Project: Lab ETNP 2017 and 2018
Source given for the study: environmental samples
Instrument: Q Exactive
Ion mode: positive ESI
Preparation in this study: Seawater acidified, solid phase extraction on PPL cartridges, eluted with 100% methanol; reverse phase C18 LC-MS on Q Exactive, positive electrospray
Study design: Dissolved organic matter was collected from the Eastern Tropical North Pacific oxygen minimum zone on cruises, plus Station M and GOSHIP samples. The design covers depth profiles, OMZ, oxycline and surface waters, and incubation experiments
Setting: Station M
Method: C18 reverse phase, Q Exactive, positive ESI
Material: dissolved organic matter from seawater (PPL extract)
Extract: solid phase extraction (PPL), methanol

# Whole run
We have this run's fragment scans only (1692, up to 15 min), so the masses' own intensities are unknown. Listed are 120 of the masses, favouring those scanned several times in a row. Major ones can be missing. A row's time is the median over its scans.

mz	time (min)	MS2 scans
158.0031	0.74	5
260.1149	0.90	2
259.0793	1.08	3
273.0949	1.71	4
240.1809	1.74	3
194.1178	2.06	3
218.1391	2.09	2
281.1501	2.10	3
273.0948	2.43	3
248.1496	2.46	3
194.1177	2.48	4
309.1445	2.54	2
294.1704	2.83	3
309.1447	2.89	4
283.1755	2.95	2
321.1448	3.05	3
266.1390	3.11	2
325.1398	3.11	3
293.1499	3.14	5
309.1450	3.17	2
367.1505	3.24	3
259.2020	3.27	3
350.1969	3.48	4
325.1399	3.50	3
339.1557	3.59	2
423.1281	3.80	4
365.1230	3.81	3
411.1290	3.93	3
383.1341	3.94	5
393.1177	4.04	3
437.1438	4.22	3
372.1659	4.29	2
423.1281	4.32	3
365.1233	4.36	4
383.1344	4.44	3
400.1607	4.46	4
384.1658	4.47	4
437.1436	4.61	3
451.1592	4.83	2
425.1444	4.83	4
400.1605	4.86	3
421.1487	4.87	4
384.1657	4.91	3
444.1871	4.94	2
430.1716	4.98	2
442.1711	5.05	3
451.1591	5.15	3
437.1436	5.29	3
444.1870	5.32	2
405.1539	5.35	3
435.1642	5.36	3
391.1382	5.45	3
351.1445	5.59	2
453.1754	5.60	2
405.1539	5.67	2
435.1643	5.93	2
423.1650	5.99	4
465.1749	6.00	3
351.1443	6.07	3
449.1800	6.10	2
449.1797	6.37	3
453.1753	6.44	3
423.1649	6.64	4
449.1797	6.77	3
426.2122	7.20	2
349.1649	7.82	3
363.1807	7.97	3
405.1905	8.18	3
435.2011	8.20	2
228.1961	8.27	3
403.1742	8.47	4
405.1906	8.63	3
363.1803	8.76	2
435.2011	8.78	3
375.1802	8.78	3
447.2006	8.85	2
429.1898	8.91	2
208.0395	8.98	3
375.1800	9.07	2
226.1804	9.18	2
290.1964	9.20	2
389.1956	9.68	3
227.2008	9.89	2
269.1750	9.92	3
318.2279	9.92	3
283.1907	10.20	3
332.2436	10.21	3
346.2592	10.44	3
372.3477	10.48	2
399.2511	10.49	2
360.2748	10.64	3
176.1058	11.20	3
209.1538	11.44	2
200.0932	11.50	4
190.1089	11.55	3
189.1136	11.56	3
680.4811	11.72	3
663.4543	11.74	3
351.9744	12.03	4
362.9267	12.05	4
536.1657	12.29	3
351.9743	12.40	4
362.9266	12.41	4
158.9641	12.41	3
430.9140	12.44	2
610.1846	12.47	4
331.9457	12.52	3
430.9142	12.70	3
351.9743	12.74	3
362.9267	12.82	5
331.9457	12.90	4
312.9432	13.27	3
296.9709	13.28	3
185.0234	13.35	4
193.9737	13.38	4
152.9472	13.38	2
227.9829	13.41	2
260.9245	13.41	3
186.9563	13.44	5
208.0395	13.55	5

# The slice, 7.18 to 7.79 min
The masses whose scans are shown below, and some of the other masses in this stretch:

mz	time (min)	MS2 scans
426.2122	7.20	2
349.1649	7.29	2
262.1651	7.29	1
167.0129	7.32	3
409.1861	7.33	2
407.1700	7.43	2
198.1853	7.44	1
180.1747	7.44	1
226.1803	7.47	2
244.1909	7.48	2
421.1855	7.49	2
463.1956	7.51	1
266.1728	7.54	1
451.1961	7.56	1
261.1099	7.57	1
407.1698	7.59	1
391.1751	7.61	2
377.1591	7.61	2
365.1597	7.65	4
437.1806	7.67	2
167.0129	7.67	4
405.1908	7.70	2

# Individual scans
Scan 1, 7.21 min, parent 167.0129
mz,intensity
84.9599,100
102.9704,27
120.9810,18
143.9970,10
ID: Likely inorganic or metal-containing ion.

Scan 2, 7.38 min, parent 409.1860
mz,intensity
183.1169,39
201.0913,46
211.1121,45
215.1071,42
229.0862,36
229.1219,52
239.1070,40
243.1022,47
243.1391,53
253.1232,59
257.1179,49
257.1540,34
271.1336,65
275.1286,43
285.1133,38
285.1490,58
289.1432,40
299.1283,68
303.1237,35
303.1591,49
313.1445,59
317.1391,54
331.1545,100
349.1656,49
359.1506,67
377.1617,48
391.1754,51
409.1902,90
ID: Ion C21H29O8+, likely [M+H]+ of C21H28O8; structure open.
Peak assignments: 409.1902 C21H29O8+ precursor; 391.1754 C21H27O7+ loss of H2O; 359.1506 C20H23O6+; 349.1656 C19H25O6+ loss of C2H4O2; 331.1545 C19H23O5+ loss of C2H6O3; 317.1391 C18H21O5+ loss of C3H8O3; 313.1445 C19H21O4+; 303.1591 C18H23O4+; 303.1237 C17H19O5+; 299.1283 C18H19O4+; 289.1432 C17H21O4+; 285.1490 C18H21O3+; 275.1286 C16H19O4+; 271.1336 C17H19O3+; 257.1540 C17H21O2+; 257.1179 C16H17O3+; 243.1391 C16H19O2+; 243.1022 C15H15O3+; 229.1219 C15H17O2+; 229.0862 C14H13O3+; 215.1071 C14H15O2+; 211.1121 C15H15O+; 201.0913 C13H13O2+; 183.1169 C14H15+

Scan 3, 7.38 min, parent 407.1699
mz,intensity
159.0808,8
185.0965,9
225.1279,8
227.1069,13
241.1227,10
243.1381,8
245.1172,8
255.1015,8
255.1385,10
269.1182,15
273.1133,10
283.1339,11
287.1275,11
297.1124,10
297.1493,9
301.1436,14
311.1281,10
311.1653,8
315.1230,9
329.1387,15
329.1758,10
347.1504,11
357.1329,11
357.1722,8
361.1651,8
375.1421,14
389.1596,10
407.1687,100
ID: Ion C21H27O8+, likely [M+H]+ of C21H26O8; structure open.
Peak assignments: 407.1687 C21H27O8+ precursor; 389.1596 C21H25O7+ loss of H2O; 361.1651 C20H25O6+ loss of CH2O2; 357.1329 C20H21O6+; 347.1504 C19H23O6+ loss of C2H4O2; 329.1758 C20H25O4+ loss of CH2O4; 329.1387 C19H21O5+ loss of C2H6O3; 315.1230 C18H19O5+ loss of C3H8O3; 311.1653 C20H23O3+ loss of CH4O5; 311.1281 C19H19O4+; 301.1436 C18H21O4+; 297.1493 C19H21O3+; 297.1124 C18H17O4+; 287.1275 C17H19O4+; 283.1339 C18H19O3+; 273.1133 C16H17O4+; 269.1182 C17H17O3+; 255.1385 C17H19O2+; 255.1015 C16H15O3+; 245.1172 C15H17O3+; 243.1381 C16H19O2+; 241.1227 C16H17O2+; 227.1069 C15H15O2+; 225.1279 C16H17O+; 185.0965 C13H13O+; 159.0808 C11H11O+

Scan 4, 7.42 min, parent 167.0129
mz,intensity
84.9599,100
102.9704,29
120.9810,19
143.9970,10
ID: Likely inorganic or metal-containing ion.

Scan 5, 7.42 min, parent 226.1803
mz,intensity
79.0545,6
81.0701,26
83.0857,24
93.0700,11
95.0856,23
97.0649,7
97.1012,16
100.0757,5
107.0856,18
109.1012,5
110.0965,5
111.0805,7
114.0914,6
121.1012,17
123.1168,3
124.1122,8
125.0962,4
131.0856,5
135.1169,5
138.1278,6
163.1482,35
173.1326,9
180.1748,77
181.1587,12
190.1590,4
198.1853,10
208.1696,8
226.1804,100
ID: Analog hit: Brassylic acid | O=C(O)CCCCCCCCCCCC(=O)O | [M+H-H2O]+ | delta -0.9840 | +HN -O. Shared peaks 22, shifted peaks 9. Ion formula C13H24NO2+. Most simply O replaced by NH (such as acid to amide), position undetermined. Treat the relationship as a lead only.
Peak assignments: 226.1804 C13H24NO2+ precursor; 208.1696 C13H22NO+ loss of H2O; 190.1590 C13H20N+ loss of 2 H2O; 181.1587 C12H21O+ loss of CH3NO; 180.1748 C12H22N+ loss of CH2O2; 173.1326 C13H17+ loss of 2 H2O + NH3; 163.1482 C12H19+ loss of CH5NO2; 138.1278 C9H16N+ loss of C4H8O2; 135.1169 C10H15+ loss of C3H9NO2; 131.0856 C10H11+; 125.0962 C8H13O+; 124.1122 C8H14N+; 123.1168 C9H15+; 121.1012 C9H13+; 114.0914 C6H12NO+; 111.0805 C7H11O+; 110.0965 C7H12N+; 109.1012 C8H13+; 107.0856 C8H11+; 100.0757 C5H10NO+; 97.1012 C7H13+; 97.0649 C6H9O+; 95.0856 C7H11+; 93.0700 C7H9+; 83.0857 C6H11+; 81.0701 C6H9+; 79.0545 C6H7+

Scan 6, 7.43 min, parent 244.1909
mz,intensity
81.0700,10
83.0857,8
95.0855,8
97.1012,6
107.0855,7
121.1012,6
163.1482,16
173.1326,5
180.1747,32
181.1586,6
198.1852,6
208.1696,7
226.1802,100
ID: Ion C13H26NO3+, likely [M+H]+ of C13H25NO3; structure open. Likely class: Fatty Acyls.
Chance of each structure for C13H25NO3 [M+H]+: 13-amino-13-oxotridecanoic acid, NC(=O)CCCCCCCCCCCC(=O)O (in silico) 21%; something else 79%
Peak assignments: 226.1802 C13H24NO2+ loss of H2O; 208.1696 C13H22NO+ loss of 2 H2O; 198.1852 C12H24NO+ loss of CH2O2; 181.1586 C12H21O+ loss of CH5NO2; 180.1747 C12H22N+ loss of CH2O2 + H2O; 173.1326 C13H17+; 163.1482 C12H19+; 121.1012 C9H13+; 107.0855 C8H11+; 97.1012 C7H13+; 95.0855 C7H11+; 83.0857 C6H11+; 81.0700 C6H9+

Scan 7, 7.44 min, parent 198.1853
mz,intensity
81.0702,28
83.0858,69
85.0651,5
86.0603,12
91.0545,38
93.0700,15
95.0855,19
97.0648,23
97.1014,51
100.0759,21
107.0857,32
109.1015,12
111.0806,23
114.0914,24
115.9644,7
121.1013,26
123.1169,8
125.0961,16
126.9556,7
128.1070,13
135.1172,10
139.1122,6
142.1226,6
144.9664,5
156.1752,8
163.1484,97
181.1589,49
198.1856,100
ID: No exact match. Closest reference: 3-hydroxylauric acid, CCCCCCCCCC(O)CC(=O)O ([M+H-H2O]+ 199.1693), shifted by -0.9840 (+HN -O). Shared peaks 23, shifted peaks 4. That gives C12H24NO+. Suggests O replaced by NH (such as acid to amide). The link is tentative.
Peak assignments: 198.1856 C12H24NO+ precursor; 181.1589 C12H21O+ loss of NH3; 163.1484 C12H19+ loss of H2O + NH3; 142.1226 C8H16NO+ loss of C4H8; 139.1122 C9H15O+ loss of C3H9N; 135.1172 C10H15+; 128.1070 C7H14NO+ loss of C5H10; 125.0961 C8H13O+ loss of C4H11N; 123.1169 C9H15+ loss of C3H9NO; 121.1013 C9H13+; 114.0914 C6H12NO+ loss of C6H12; 111.0806 C7H11O+ loss of C5H13N; 109.1015 C8H13+ loss of C4H11NO; 107.0857 C8H11+; 100.0759 C5H10NO+ loss of C7H14; 97.1014 C7H13+; 97.0648 C6H9O+; 95.0855 C7H11+; 93.0700 C7H9+; 86.0603 C4H8NO+; 85.0651 C5H9O+; 83.0858 C6H11+; 81.0702 C6H9+

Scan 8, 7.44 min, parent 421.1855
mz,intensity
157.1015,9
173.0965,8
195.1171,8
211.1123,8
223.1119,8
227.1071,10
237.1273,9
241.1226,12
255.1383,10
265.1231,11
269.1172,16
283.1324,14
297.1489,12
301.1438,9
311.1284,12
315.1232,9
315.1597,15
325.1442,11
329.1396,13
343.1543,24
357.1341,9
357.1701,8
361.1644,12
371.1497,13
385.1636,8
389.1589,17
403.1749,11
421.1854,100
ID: Ion C22H29O8+, likely [M+H]+ of C22H28O8; structure open.
Peak assignments: 421.1854 C22H29O8+ precursor; 403.1749 C22H27O7+ loss of H2O; 389.1589 C21H25O7+ loss of CH4O; 371.1497 C21H23O6+; 361.1644 C20H25O6+ loss of C2H4O2; 357.1701 C21H25O5+ loss of CH2O2 + H2O; 357.1341 C20H21O6+; 343.1543 C20H23O5+ loss of C2H6O3; 329.1396 C19H21O5+ loss of C3H8O3; 325.1442 C20H21O4+; 315.1597 C19H23O4+; 315.1232 C18H19O5+; 311.1284 C19H19O4+; 301.1438 C18H21O4+; 297.1489 C19H21O3+; 283.1324 C18H19O3+; 269.1172 C17H17O3+; 255.1383 C17H19O2+; 241.1226 C16H17O2+; 237.1273 C17H17O+; 227.1071 C15H15O2+; 223.1119 C16H15O+; 211.1123 C15H15O+; 195.1171 C15H15+; 173.0965 C12H13O+; 157.1015 C12H13+

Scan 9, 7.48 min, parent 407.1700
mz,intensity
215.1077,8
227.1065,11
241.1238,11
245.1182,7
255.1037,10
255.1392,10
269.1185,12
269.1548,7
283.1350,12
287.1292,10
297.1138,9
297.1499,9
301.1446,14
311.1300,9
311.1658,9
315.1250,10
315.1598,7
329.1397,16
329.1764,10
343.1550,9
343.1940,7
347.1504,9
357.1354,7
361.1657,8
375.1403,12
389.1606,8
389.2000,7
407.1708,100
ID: Ion C21H27O8+, likely [M+H]+ of C21H26O8; structure open.
Peak assignments: 407.1708 C21H27O8+ precursor; 389.1606 C21H25O7+ loss of H2O; 361.1657 C20H25O6+ loss of CH2O2; 347.1504 C19H23O6+ loss of C2H4O2; 343.1550 C20H23O5+ loss of CH2O2 + H2O; 329.1764 C20H25O4+ loss of CH2O4; 329.1397 C19H21O5+ loss of C2H6O3; 315.1598 C19H23O4+ loss of C2H4O4; 301.1446 C18H21O4+; 297.1499 C19H21O3+; 287.1292 C17H19O4+; 269.1548 C18H21O2+; 269.1185 C17H17O3+; 255.1392 C17H19O2+; 245.1182 C15H17O3+; 227.1065 C15H15O2+; 215.1077 C14H15O2+

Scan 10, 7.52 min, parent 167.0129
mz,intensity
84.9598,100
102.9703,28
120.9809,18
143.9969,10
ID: Likely inorganic or metal-containing ion.

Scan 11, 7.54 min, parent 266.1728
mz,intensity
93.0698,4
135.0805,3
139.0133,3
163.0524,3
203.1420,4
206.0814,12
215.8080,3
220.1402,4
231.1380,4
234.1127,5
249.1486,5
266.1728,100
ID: Comes out with scan 6, and together they fit one molecule, C13H25NO3, as [M+H]+ there and [M+Na]+ here. That would make the ion C13H25NNaO3+.

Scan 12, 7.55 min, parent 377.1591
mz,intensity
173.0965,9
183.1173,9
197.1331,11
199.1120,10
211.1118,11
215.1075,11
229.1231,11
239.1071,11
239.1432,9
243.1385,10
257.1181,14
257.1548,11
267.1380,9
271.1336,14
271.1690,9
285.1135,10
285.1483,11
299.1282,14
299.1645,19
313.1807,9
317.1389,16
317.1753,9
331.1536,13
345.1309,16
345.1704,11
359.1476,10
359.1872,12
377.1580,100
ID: The ion is C20H25O7+.
Peak assignments: 377.1580 C20H25O7+ precursor; 331.1536 C19H23O5+ loss of CH2O2; 317.1389 C18H21O5+ loss of C2H4O2; 299.1645 C19H23O3+ loss of CH2O4; 299.1282 C18H19O4+ loss of C2H6O3; 285.1483 C18H21O3+ loss of C2H4O4; 285.1135 C17H17O4+ loss of C3H8O3; 271.1690 C18H23O2+; 271.1336 C17H19O3+; 267.1380 C18H19O2+; 257.1548 C17H21O2+; 257.1181 C16H17O3+; 243.1385 C16H19O2+; 239.1432 C17H19O+; 239.1071 C16H15O2+; 229.1231 C15H17O2+; 215.1075 C14H15O2+; 211.1118 C15H15O+; 199.1120 C14H15O+; 197.1331 C15H17+; 183.1173 C14H15+; 173.0965 C12H13O+

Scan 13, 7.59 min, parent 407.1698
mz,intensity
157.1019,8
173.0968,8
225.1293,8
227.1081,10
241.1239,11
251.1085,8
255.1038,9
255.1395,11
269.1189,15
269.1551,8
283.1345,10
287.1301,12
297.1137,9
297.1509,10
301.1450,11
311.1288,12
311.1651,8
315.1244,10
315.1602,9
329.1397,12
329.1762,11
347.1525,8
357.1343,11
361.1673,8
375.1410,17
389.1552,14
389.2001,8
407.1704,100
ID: Ion C21H27O8+, likely [M+H]+ of C21H26O8; structure open.

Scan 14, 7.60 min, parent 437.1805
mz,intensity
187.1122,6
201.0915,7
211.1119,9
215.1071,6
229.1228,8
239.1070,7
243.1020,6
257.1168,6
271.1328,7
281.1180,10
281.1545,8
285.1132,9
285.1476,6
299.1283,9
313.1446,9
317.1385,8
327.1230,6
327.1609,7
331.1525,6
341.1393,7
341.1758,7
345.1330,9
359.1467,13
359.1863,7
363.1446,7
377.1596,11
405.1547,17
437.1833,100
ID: Tentative composition C22H29O9+.
Peak assignments: 437.1833 C22H29O9+ precursor; 405.1547 C21H25O8+ loss of CH4O; 377.1596 C20H25O7+ loss of C2H4O2; 363.1446 C19H23O7+ loss of C3H6O2; 359.1863 C21H27O5+ loss of CH2O4; 345.1330 C19H21O6+ loss of C3H8O3; 341.1758 C21H25O4+ loss of CH4O5; 341.1393 C20H21O5+; 327.1230 C19H19O5+; 317.1385 C18H21O5+; 313.1446 C19H21O4+; 299.1283 C18H19O4+; 285.1132 C17H17O4+; 281.1545 C19H21O2+; 271.1328 C17H19O3+; 257.1168 C16H17O3+; 243.1020 C15H15O3+; 239.1070 C16H15O2+; 229.1228 C15H17O2+; 215.1071 C14H15O2+; 211.1119 C15H15O+; 201.0915 C13H13O2+; 187.1122 C13H15O+

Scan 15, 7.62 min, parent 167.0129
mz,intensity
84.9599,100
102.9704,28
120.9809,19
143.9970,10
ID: Likely inorganic or metal-containing ion.

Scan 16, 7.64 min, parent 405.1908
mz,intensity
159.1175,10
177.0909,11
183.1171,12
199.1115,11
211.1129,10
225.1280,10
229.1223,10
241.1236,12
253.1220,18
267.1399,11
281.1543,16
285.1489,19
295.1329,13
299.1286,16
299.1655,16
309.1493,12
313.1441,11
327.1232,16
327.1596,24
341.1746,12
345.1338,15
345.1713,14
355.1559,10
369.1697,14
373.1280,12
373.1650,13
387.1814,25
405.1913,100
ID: Ion C22H29O7+, likely [M+H]+ of C22H28O7; structure open.
Peak assignments: 405.1913 C22H29O7+ precursor; 387.1814 C22H27O6+ loss of H2O; 373.1650 C21H25O6+ loss of CH4O; 369.1697 C22H25O5+ loss of 2 H2O; 345.1713 C20H25O5+ loss of C2H4O2; 345.1338 C19H21O6+ loss of C3H8O; 341.1746 C21H25O4+ loss of CH2O2 + H2O; 327.1596 C20H23O4+ loss of C2H6O3; 327.1232 C19H19O5+; 313.1441 C19H21O4+ loss of C3H8O3; 309.1493 C20H21O3+; 299.1655 C19H23O3+; 299.1286 C18H19O4+; 295.1329 C19H19O3+; 285.1489 C18H21O3+; 281.1543 C19H21O2+; 253.1220 C17H17O2+; 241.1236 C16H17O2+; 229.1223 C15H17O2+; 225.1280 C16H17O+; 211.1129 C15H15O+; 199.1115 C14H15O+; 183.1171 C14H15+; 177.0909 C11H13O2+; 159.1175 C12H15+

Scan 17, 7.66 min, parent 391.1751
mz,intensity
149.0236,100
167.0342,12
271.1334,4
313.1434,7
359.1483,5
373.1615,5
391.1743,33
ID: Ion C21H27O7+, likely [M+H]+ of C21H26O7; structure open.
Peak assignments: 391.1743 C21H27O7+ precursor; 359.1483 C20H23O6+ loss of CH4O; 313.1434 C19H21O4+ loss of C2H6O3; 271.1334 C17H19O3+; 167.0342 C8H7O4+; 149.0236 C8H5O3+

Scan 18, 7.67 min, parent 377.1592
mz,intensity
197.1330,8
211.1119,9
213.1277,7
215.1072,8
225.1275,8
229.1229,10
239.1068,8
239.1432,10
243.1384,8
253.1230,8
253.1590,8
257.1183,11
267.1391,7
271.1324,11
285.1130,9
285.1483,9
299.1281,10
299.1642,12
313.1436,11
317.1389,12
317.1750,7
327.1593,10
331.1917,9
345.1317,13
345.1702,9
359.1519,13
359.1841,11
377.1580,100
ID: The ion is C20H25O7+.
Peak assignments: 377.1580 C20H25O7+ precursor; 317.1389 C18H21O5+ loss of C2H4O2; 313.1436 C19H21O4+ loss of CH2O2 + H2O; 299.1642 C19H23O3+ loss of CH2O4; 299.1281 C18H19O4+ loss of C2H6O3; 285.1483 C18H21O3+ loss of C2H4O4; 285.1130 C17H17O4+ loss of C3H8O3; 271.1324 C17H19O3+; 267.1391 C18H19O2+; 257.1183 C16H17O3+; 253.1590 C18H21O+; 253.1230 C17H17O2+; 243.1384 C16H19O2+; 239.1432 C17H19O+; 239.1068 C16H15O2+; 229.1229 C15H17O2+; 225.1275 C16H17O+; 215.1072 C14H15O2+; 213.1277 C15H17O+; 211.1119 C15H15O+; 197.1330 C15H17+

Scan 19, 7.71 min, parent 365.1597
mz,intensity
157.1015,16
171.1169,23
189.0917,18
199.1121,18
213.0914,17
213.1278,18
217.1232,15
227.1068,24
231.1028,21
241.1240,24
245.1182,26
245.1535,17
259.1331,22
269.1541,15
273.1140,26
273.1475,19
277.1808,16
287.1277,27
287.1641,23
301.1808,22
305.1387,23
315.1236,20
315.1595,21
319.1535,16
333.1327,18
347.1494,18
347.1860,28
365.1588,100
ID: Ion C19H25O7+, likely [M+H]+ of C19H24O7; structure open.
Peak assignments: 365.1588 C19H25O7+ precursor; 347.1494 C19H23O6+ loss of H2O; 333.1327 C18H21O6+ loss of CH4O; 319.1535 C18H23O5+ loss of CH2O2; 315.1236 C18H19O5+; 305.1387 C17H21O5+ loss of C2H4O2; 287.1641 C18H23O3+ loss of CH2O4; 287.1277 C17H19O4+ loss of C2H6O3; 277.1808 C17H25O3+ loss of C2O4; 269.1541 C18H21O2+ loss of CH4O5; 259.1331 C16H19O3+; 245.1535 C16H21O2+; 245.1182 C15H17O3+; 231.1028 C14H15O3+; 227.1068 C15H15O2+; 217.1232 C14H17O2+; 213.1278 C15H17O+; 213.0914 C14H13O2+; 199.1121 C14H15O+; 189.0917 C12H13O2+; 171.1169 C13H15+; 157.1015 C12H13+

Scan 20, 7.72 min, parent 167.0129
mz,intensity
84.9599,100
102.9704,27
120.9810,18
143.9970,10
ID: Likely inorganic or metal-containing ion.

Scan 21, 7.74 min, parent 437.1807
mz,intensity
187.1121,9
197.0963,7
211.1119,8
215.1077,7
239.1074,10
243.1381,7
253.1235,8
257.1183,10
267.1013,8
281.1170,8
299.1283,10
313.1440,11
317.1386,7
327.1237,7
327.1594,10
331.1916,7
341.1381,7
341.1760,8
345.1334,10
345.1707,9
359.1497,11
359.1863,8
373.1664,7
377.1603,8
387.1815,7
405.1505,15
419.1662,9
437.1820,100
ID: Tentative composition C22H29O9+.
Chance of each structure for C22H28O9 [M+H]+: holocanthone, CC(=O)OC1C(=O)OC2CC3C(C)=CC(=O)C(O)C3(C)C3C4(O)OCC23C1C(C)C4O 38%; C=C1C(=O)OC2C=C(CO)C(OC(C)=O)CC3OC3(C)CC(OC(=O)C3(C)OC3C)C12 4%; something else 58%
Peak assignments: 437.1820 C22H29O9+ precursor; 377.1603 C20H25O7+ loss of C2H4O2; 373.1664 C21H25O6+ loss of CH2O2 + H2O; 359.1863 C21H27O5+ loss of CH2O4; 359.1497 C20H23O6+ loss of C2H6O3; 345.1707 C20H25O5+ loss of C2H4O4; 345.1334 C19H21O6+ loss of C3H8O3; 341.1760 C21H25O4+ loss of CH4O5; 341.1381 C20H21O5+; 331.1916 C20H27O4+; 327.1594 C20H23O4+; 327.1237 C19H19O5+; 317.1386 C18H21O5+; 313.1440 C19H21O4+; 299.1283 C18H19O4+; 257.1183 C16H17O3+; 253.1235 C17H17O2+; 243.1381 C16H19O2+; 239.1074 C16H15O2+; 215.1077 C14H15O2+; 211.1119 C15H15O+; 197.0963 C14H13O+; 187.1121 C13H15O+

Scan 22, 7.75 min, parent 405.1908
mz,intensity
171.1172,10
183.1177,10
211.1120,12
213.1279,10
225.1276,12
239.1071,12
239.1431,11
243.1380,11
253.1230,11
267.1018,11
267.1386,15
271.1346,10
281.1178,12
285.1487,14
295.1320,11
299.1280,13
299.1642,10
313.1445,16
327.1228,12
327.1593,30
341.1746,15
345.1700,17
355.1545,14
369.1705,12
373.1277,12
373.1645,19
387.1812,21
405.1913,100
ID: Ion C22H29O7+, likely [M+H]+ of C22H28O7; structure open.
Peak assignments: 405.1913 C22H29O7+ precursor; 387.1812 C22H27O6+ loss of H2O; 373.1645 C21H25O6+ loss of CH4O; 369.1705 C22H25O5+ loss of 2 H2O; 355.1545 C21H23O5+; 345.1700 C20H25O5+ loss of C2H4O2; 341.1746 C21H25O4+ loss of CH2O2 + H2O; 327.1593 C20H23O4+ loss of C2H6O3; 327.1228 C19H19O5+; 313.1445 C19H21O4+ loss of C3H8O3; 299.1642 C19H23O3+; 299.1280 C18H19O4+; 285.1487 C18H21O3+; 267.1386 C18H19O2+; 253.1230 C17H17O2+; 243.1380 C16H19O2+; 239.1431 C17H19O+; 239.1071 C16H15O2+; 225.1276 C16H17O+; 213.1279 C15H17O+; 211.1120 C15H15O+; 183.1177 C14H15+; 171.1172 C13H15+

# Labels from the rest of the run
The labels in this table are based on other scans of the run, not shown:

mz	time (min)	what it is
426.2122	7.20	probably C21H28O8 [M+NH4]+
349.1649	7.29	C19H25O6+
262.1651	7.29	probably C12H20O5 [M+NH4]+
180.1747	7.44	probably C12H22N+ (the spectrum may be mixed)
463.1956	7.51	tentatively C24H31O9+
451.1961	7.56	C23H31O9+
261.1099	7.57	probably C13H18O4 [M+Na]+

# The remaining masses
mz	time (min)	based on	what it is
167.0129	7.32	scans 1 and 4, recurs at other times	probably an inorganic or metal-containing ion (perhaps background, or a peak's tail)
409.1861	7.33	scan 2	probably C21H28O8 [M+H]+
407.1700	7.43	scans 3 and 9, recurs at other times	probably C21H26O8 [M+H]+ (perhaps background, or a peak's tail)
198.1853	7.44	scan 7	C12H24NO+
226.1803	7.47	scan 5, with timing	probably [M+H-H2O]+ of the molecule that gives 244.1909 (C13H25NO3)
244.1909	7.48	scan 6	probably C13H25NO3 [M+H]+
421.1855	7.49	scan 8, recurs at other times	probably C22H28O8 [M+H]+ (perhaps background, or a peak's tail)
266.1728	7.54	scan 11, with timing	probably [M+Na]+ of the molecule that gives 244.1909 (C13H25NO3)
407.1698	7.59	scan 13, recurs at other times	probably C21H26O8 [M+H]+ (perhaps background, or a peak's tail)
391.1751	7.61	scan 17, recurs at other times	probably C21H26O7 [M+H]+ (perhaps background, or a peak's tail)
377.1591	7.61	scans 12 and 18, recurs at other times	C20H25O7+ (perhaps background, or a peak's tail)
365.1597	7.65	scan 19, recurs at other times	probably C19H24O7 [M+H]+ (perhaps background, or a peak's tail)
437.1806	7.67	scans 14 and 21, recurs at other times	tentatively C22H29O9+ (perhaps background, or a peak's tail)
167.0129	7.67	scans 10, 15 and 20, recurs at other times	probably an inorganic or metal-containing ion (perhaps background, or a peak's tail)
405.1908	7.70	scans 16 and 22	probably C22H28O7 [M+H]+

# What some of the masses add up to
- At 7.48 min, 3 masses probably come from one molecule, C13H25NO3: 244.1909 [M+H]+, 266.1728 [M+Na]+ and 226.1803 [M+H-H2O]+.